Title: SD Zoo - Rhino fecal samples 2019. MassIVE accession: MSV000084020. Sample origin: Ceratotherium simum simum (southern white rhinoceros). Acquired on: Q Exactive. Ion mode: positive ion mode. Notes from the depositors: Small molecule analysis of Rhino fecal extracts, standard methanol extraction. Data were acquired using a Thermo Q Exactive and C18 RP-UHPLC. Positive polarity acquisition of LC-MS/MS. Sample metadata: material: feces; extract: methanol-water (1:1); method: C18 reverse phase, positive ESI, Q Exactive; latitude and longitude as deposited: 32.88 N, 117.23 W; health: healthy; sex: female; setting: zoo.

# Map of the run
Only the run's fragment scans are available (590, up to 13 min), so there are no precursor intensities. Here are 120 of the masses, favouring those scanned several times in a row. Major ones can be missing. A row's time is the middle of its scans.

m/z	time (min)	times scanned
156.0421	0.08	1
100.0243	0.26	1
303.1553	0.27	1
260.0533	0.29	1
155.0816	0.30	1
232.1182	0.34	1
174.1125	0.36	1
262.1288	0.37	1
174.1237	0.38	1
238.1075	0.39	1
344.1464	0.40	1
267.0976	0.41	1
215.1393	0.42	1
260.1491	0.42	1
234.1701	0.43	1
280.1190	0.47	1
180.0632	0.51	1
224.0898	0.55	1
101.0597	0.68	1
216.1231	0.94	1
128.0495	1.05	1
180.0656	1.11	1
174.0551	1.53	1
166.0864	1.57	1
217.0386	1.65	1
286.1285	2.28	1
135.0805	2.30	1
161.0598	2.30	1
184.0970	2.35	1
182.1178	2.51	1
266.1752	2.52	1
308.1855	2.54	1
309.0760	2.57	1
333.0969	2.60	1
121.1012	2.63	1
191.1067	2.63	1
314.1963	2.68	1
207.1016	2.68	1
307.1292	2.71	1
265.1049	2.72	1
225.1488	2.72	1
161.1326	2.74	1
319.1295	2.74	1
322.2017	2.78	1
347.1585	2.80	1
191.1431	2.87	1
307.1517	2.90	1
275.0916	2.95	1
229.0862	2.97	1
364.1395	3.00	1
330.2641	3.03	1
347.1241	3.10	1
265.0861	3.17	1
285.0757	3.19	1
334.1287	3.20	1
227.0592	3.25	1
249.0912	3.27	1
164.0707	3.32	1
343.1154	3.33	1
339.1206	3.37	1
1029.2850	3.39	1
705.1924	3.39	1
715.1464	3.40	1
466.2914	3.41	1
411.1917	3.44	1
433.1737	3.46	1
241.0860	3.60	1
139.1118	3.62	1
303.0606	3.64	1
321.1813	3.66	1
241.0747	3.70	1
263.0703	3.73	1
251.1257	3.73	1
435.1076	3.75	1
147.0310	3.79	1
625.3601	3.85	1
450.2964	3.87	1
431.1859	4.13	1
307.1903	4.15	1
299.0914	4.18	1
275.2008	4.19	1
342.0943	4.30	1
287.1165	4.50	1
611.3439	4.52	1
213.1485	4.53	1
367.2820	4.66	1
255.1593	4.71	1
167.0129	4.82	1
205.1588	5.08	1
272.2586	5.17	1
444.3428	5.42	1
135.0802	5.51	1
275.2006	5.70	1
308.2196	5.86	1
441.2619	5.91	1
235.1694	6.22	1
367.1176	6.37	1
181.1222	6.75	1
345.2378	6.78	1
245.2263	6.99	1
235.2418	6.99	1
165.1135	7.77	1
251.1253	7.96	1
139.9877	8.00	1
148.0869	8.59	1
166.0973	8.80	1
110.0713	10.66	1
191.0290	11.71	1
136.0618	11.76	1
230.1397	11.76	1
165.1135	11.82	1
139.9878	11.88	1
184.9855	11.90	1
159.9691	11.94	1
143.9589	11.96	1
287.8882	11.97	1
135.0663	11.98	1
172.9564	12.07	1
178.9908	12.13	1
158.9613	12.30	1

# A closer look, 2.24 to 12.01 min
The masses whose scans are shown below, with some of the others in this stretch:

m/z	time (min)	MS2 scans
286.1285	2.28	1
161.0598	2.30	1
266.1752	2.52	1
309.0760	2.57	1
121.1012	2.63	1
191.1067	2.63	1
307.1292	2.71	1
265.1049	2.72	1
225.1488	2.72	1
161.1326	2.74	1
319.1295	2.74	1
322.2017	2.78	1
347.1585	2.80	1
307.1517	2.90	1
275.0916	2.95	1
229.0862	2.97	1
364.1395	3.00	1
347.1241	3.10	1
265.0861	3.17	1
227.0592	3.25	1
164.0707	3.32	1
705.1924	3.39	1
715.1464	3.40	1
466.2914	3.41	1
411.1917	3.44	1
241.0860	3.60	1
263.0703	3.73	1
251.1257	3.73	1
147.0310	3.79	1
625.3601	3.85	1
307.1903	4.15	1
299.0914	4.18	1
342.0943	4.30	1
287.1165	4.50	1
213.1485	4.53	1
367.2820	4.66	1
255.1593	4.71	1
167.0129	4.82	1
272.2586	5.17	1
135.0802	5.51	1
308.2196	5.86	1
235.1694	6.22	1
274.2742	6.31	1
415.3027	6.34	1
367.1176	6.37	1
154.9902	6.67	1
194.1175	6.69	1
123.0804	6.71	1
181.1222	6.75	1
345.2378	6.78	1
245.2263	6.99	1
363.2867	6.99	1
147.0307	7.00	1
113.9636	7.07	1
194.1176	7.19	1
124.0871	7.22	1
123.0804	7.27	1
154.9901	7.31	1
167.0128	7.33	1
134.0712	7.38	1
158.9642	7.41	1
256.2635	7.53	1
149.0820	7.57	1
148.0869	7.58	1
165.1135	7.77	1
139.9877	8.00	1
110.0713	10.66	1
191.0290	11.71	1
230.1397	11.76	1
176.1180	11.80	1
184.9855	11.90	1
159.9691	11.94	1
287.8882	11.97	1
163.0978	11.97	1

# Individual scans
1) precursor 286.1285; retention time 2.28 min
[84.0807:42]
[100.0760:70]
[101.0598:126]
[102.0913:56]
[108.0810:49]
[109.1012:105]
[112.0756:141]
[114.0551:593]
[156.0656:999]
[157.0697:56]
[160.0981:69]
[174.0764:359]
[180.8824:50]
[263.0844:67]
Ion formula probably C13H20NO6+.
Fragment ions: 174.0764: C7H12NO4+ | 156.0656: C7H10NO3+ | 114.0551: C5H8NO2+ | 112.0756: C6H10NO+ | 109.1012: C8H13+ | 108.0810: C7H10N+ | 102.0913: C5H12NO+ | 101.0598: C5H9O2+ | 100.0760: C5H10NO+ | 84.0807: C5H10N+

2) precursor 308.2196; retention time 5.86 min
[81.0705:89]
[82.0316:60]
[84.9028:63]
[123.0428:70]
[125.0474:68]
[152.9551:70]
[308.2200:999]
[M+Na]+ of C16H31NO3; a weak lead is Gly-C14:0, CCCCCCCCCCCCCC(=O)NCC(=O)O or something close to it.

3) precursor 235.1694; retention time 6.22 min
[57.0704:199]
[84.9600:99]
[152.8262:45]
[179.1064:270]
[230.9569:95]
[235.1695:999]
C15H23O2+; most likely C15H22O2 as [M+H]+. No structure assigned.
Fragment ions: 235.1695: C15H23O2+ precursor | 179.1064: C11H15O2+ (C4H8 lost) | 57.0704: C4H9+
Candidates for C15H22O2 [M+H]+, with the chance of each: 3,5-Ditert-butyl-4-hydroxybenzaldehyde, CC(C)(C)c1cc(C=O)cc(C(C)(C)C)c1O (0.39) | 3,5-Di-tert-butylsalicylaldehyde, CC(C)(C)c1cc(C=O)c(O)c(C(C)(C)C)c1 (0.09) | 1-(4-butoxyphenyl)pentan-1-one, CCCCOc1ccc(C(=O)CCCC)cc1 (0.06) | not listed (0.46)

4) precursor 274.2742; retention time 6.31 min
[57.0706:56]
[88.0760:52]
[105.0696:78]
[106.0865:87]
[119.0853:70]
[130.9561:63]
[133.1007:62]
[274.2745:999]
Composition C16H36NO2+; not identified further.

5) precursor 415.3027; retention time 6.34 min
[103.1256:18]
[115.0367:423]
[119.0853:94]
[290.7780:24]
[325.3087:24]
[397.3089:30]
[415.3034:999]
By mass alone: 119.0853 C9H11+. No formula scored well. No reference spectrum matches.

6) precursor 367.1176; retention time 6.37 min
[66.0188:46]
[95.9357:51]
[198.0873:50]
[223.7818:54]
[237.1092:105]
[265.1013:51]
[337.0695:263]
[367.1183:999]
Composition C21H19O6+; not identified further. This scan alone may not settle the call.

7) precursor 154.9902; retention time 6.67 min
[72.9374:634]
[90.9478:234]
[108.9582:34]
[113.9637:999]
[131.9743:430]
Likely inorganic or metal-containing ion.

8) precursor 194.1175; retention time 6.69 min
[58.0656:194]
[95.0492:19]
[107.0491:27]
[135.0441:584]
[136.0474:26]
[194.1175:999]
[M]+ of C11H16NO2; best candidate, uncertain: (4-carboxyphenyl)methyl-trimethylazanium, C[N+](C)(C)Cc1ccc(C(=O)O)cc1.
Fragment ions: 194.1175: C11H16NO2+ precursor | 135.0441: C8H7O2+ (C3H9N lost) | 107.0491: C7H7O+ (C4H9NO lost) | 58.0656: C3H8N+
Candidates for C11H16NO2 [M]+, with the chance of each: (4-carboxyphenyl)methyl-trimethylazanium, C[N+](C)(C)Cc1ccc(C(=O)O)cc1 (0.58) | (3-carboxyphenyl)methyl-trimethylazanium, C[N+](C)(C)Cc1cccc(C(=O)O)c1 (0.06) | not listed (0.36)

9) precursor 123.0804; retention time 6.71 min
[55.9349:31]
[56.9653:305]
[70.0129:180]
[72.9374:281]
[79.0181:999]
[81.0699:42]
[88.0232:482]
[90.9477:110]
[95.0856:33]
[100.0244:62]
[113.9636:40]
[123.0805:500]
C8H11O+; most likely C8H10O as [M+H]+. No structure assigned.

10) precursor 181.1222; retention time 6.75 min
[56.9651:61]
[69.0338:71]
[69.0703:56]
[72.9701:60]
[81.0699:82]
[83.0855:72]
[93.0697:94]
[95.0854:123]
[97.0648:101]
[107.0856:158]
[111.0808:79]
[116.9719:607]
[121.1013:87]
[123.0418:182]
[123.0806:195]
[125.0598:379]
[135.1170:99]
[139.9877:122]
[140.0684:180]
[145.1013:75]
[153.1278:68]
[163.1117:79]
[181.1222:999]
C11H17O2+; most likely C11H16O2 as [M+H]+. No structure assigned.
Fragment ions: 181.1222: C11H17O2+ precursor | 163.1117: C11H15O+ (H2O lost) | 153.1278: C10H17O+ (CO lost) | 145.1013: C11H13+ (2 H2O lost) | 135.1170: C10H15+ (CH2O2 lost) | 125.0598: C7H9O2+ (C4H8 lost) | 123.0806: C8H11O+ (C3H6O lost) | 121.1013: C9H13+ (C2H4O2 lost) | 111.0808: C7H11O+ (C4H6O lost) | 107.0856: C8H11+ (C3H6O2 lost) | 97.0648: C6H9O+ (C5H8O lost) | 95.0854: C7H11+ (C4H6O2 lost) | 93.0697: C7H9+ (C4H8O2 lost) | 83.0855: C6H11+ (C5H6O2 lost) | 81.0699: C6H9+ | 69.0703: C5H9+ | 69.0338: C4H5O+

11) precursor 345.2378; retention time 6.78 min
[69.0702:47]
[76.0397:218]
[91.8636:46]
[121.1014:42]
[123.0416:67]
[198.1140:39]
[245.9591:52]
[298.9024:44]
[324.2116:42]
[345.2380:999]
By mass alone: 121.1014 C9H13+, 76.0397 C2H6NO2+, 69.0702 C5H9+. No formula scored well. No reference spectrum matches.

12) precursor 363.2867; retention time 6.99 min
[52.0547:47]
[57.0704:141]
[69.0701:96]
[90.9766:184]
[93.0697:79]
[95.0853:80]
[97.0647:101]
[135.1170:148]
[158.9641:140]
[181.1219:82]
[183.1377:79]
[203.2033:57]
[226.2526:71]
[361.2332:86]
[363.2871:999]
Ion formula probably C21H40NaO3+. This ion alone may not settle the call.
Fragment ions: 363.2871: C21H40NaO3+ precursor | 183.1377: C11H19O2+ | 181.1219: C11H17O2+ | 135.1170: C10H15+ | 97.0647: C6H9O+ | 95.0853: C7H11+ | 93.0697: C7H9+ | 69.0701: C5H9+ | 57.0704: C4H9+

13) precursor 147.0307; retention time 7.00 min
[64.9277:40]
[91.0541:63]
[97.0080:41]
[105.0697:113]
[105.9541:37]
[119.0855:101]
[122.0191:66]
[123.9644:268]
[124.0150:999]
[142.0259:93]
No formula scored well. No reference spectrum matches.

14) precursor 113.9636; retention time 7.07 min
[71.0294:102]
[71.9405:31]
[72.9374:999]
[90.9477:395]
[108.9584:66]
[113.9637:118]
Probably not a sample metabolite as such: iron adduct ion, FeC2H4NO+.

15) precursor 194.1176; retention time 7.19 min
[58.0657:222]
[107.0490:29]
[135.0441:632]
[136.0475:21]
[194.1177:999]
[M]+ of C11H16NO2; best candidate, uncertain: (4-carboxyphenyl)methyl-trimethylazanium, C[N+](C)(C)Cc1ccc(C(=O)O)cc1.
Fragment ions: 194.1177: C11H16NO2+ precursor | 135.0441: C8H7O2+ (C3H9N lost) | 107.0490: C7H7O+ (C4H9NO lost) | 58.0657: C3H8N+
Candidates for C11H16NO2 [M]+, with the chance of each: (4-carboxyphenyl)methyl-trimethylazanium, C[N+](C)(C)Cc1ccc(C(=O)O)cc1 (0.58) | (3-carboxyphenyl)methyl-trimethylazanium, C[N+](C)(C)Cc1cccc(C(=O)O)c1 (0.06) | not listed (0.36)

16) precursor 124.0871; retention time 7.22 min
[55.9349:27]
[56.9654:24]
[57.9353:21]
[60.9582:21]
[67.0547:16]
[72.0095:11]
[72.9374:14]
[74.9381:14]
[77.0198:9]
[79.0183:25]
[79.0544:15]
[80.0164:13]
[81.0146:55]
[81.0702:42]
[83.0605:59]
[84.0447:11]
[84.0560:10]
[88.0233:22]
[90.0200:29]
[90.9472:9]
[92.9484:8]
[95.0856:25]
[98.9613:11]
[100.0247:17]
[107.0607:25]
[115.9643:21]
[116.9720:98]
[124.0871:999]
Composition C6H10N3+; not identified further.

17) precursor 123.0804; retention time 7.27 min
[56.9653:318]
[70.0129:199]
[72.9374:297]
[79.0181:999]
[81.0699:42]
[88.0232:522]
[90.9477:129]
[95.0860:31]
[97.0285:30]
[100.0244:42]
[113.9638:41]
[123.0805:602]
C8H11O+; most likely C8H10O as [M+H]+. No structure assigned.

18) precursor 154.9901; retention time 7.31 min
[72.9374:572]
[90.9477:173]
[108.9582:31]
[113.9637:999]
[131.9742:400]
Likely inorganic or metal-containing ion.

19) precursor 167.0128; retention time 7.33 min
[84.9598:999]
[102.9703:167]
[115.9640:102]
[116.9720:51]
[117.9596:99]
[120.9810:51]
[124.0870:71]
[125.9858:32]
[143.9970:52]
Likely inorganic or metal-containing ion.

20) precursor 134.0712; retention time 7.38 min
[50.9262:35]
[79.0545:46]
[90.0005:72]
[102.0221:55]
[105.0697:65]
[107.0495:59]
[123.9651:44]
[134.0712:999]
Ion formula probably C7H8N3+. This scan alone may not settle the call.

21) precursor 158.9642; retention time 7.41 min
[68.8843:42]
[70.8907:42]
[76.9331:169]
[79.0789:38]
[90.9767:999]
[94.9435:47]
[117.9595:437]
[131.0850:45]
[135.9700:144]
Likely salt cluster ion.

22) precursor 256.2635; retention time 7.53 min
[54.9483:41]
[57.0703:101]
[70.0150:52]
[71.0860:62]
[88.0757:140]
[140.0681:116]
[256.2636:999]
[M+H]+ of C16H33NO; probably Palmitamide, CCCCCCCCCCCCCCCC(N)=O or a near isomer. Class: Fatty Acyls.
Fragment ions: 256.2636: C16H34NO+ precursor | 88.0757: C4H10NO+ | 71.0860: C5H11+ | 57.0703: C4H9+

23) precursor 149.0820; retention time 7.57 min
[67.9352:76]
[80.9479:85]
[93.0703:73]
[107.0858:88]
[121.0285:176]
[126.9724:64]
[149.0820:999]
Ion formula probably C7H9N4+. This scan alone may not settle the call.

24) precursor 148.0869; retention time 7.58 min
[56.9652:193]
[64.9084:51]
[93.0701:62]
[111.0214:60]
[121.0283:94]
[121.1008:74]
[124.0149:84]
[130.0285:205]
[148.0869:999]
Ion formula probably C8H10N3+. This scan alone may not settle the call.

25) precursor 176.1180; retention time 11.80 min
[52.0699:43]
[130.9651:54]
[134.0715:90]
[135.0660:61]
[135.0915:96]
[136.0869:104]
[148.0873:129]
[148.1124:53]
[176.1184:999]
Ion formula probably C10H14N3+.
Fragment ions: 176.1184: C10H14N3+ precursor | 148.0873: C8H10N3+ (C2H4 lost) | 136.0869: C7H10N3+ (C3H4 lost) | 135.0915: C8H11N2+ (C2H3N lost) | 134.0715: C7H8N3+ (C3H6 lost)

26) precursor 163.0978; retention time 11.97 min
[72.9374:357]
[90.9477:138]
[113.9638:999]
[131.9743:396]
Ion formula probably C8H11N4+. The call may need more than this one scan. Much of the strong signal is not assigned to this ion.

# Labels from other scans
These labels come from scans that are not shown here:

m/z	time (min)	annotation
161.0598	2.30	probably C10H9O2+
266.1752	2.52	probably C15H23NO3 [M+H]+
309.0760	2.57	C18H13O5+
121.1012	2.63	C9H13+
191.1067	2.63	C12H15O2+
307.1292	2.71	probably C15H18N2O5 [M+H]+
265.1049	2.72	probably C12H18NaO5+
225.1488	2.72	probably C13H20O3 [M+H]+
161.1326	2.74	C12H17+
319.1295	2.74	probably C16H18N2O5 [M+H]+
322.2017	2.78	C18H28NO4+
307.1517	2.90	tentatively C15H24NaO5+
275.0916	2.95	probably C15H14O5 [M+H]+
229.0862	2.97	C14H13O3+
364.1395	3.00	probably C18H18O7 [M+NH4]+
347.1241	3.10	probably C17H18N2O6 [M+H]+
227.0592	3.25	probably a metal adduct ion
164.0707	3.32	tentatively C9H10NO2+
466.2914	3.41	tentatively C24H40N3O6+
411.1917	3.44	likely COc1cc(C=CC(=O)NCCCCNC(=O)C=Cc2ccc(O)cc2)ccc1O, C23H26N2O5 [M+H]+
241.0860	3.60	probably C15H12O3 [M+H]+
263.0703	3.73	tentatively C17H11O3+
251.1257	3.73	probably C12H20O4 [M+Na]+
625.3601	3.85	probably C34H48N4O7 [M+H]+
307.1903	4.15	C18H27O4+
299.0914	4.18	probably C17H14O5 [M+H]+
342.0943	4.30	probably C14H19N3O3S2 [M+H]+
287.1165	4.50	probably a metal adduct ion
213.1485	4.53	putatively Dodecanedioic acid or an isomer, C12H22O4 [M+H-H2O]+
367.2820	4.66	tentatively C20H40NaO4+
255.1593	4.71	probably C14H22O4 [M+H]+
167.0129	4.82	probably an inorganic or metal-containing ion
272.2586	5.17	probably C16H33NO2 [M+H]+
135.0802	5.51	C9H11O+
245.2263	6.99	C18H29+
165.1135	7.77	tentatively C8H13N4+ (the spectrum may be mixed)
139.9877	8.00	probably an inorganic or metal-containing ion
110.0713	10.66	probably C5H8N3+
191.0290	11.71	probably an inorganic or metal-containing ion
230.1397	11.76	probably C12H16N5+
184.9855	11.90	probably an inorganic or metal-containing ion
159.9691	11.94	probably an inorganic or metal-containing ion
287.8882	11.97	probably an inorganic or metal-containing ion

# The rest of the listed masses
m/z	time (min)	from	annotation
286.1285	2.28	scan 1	tentatively C13H20NO6+
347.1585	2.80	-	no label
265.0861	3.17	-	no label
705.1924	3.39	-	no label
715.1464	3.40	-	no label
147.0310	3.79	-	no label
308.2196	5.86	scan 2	tentatively Gly-C14:0 or an isomer, C16H31NO3 [M+Na]+
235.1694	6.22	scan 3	probably C15H22O2 [M+H]+
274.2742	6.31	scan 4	probably C16H36NO2+
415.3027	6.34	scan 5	no label
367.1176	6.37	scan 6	probably C21H19O6+
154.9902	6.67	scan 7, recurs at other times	probably an inorganic or metal-containing ion (perhaps background, or a peak's tail)
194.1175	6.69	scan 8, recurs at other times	tentatively (4-carboxyphenyl)methyl-trimethylazanium, C11H16NO2 [M]+, usually a lab contaminant (perhaps background, or a peak's tail)
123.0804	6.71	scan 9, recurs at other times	probably C8H10O [M+H]+ (perhaps background, or a peak's tail)
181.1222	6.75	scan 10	probably C11H16O2 [M+H]+
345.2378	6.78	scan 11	no label
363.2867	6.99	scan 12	tentatively C21H40NaO3+
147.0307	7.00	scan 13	no label
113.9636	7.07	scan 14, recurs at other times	probably an iron adduct ion (perhaps background, or a peak's tail)
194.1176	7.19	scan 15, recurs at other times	tentatively (4-carboxyphenyl)methyl-trimethylazanium, C11H16NO2 [M]+, usually a lab contaminant (perhaps background, or a peak's tail)
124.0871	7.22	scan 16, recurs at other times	probably C6H10N3+ (perhaps background, or a peak's tail)
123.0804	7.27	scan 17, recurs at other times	probably C8H10O [M+H]+ (perhaps background, or a peak's tail)
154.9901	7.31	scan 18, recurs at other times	probably an inorganic or metal-containing ion (perhaps background, or a peak's tail)
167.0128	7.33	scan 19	probably an inorganic or metal-containing ion
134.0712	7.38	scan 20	tentatively C7H8N3+
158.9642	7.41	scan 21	probably a salt cluster ion
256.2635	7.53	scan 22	likely Palmitamide or an isomer, C16H33NO [M+H]+, usually a lab contaminant
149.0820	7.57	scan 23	tentatively C7H9N4+
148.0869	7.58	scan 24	tentatively C8H10N3+
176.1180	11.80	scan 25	tentatively C10H14N3+
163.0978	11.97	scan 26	tentatively C8H11N4+ (the spectrum may be mixed)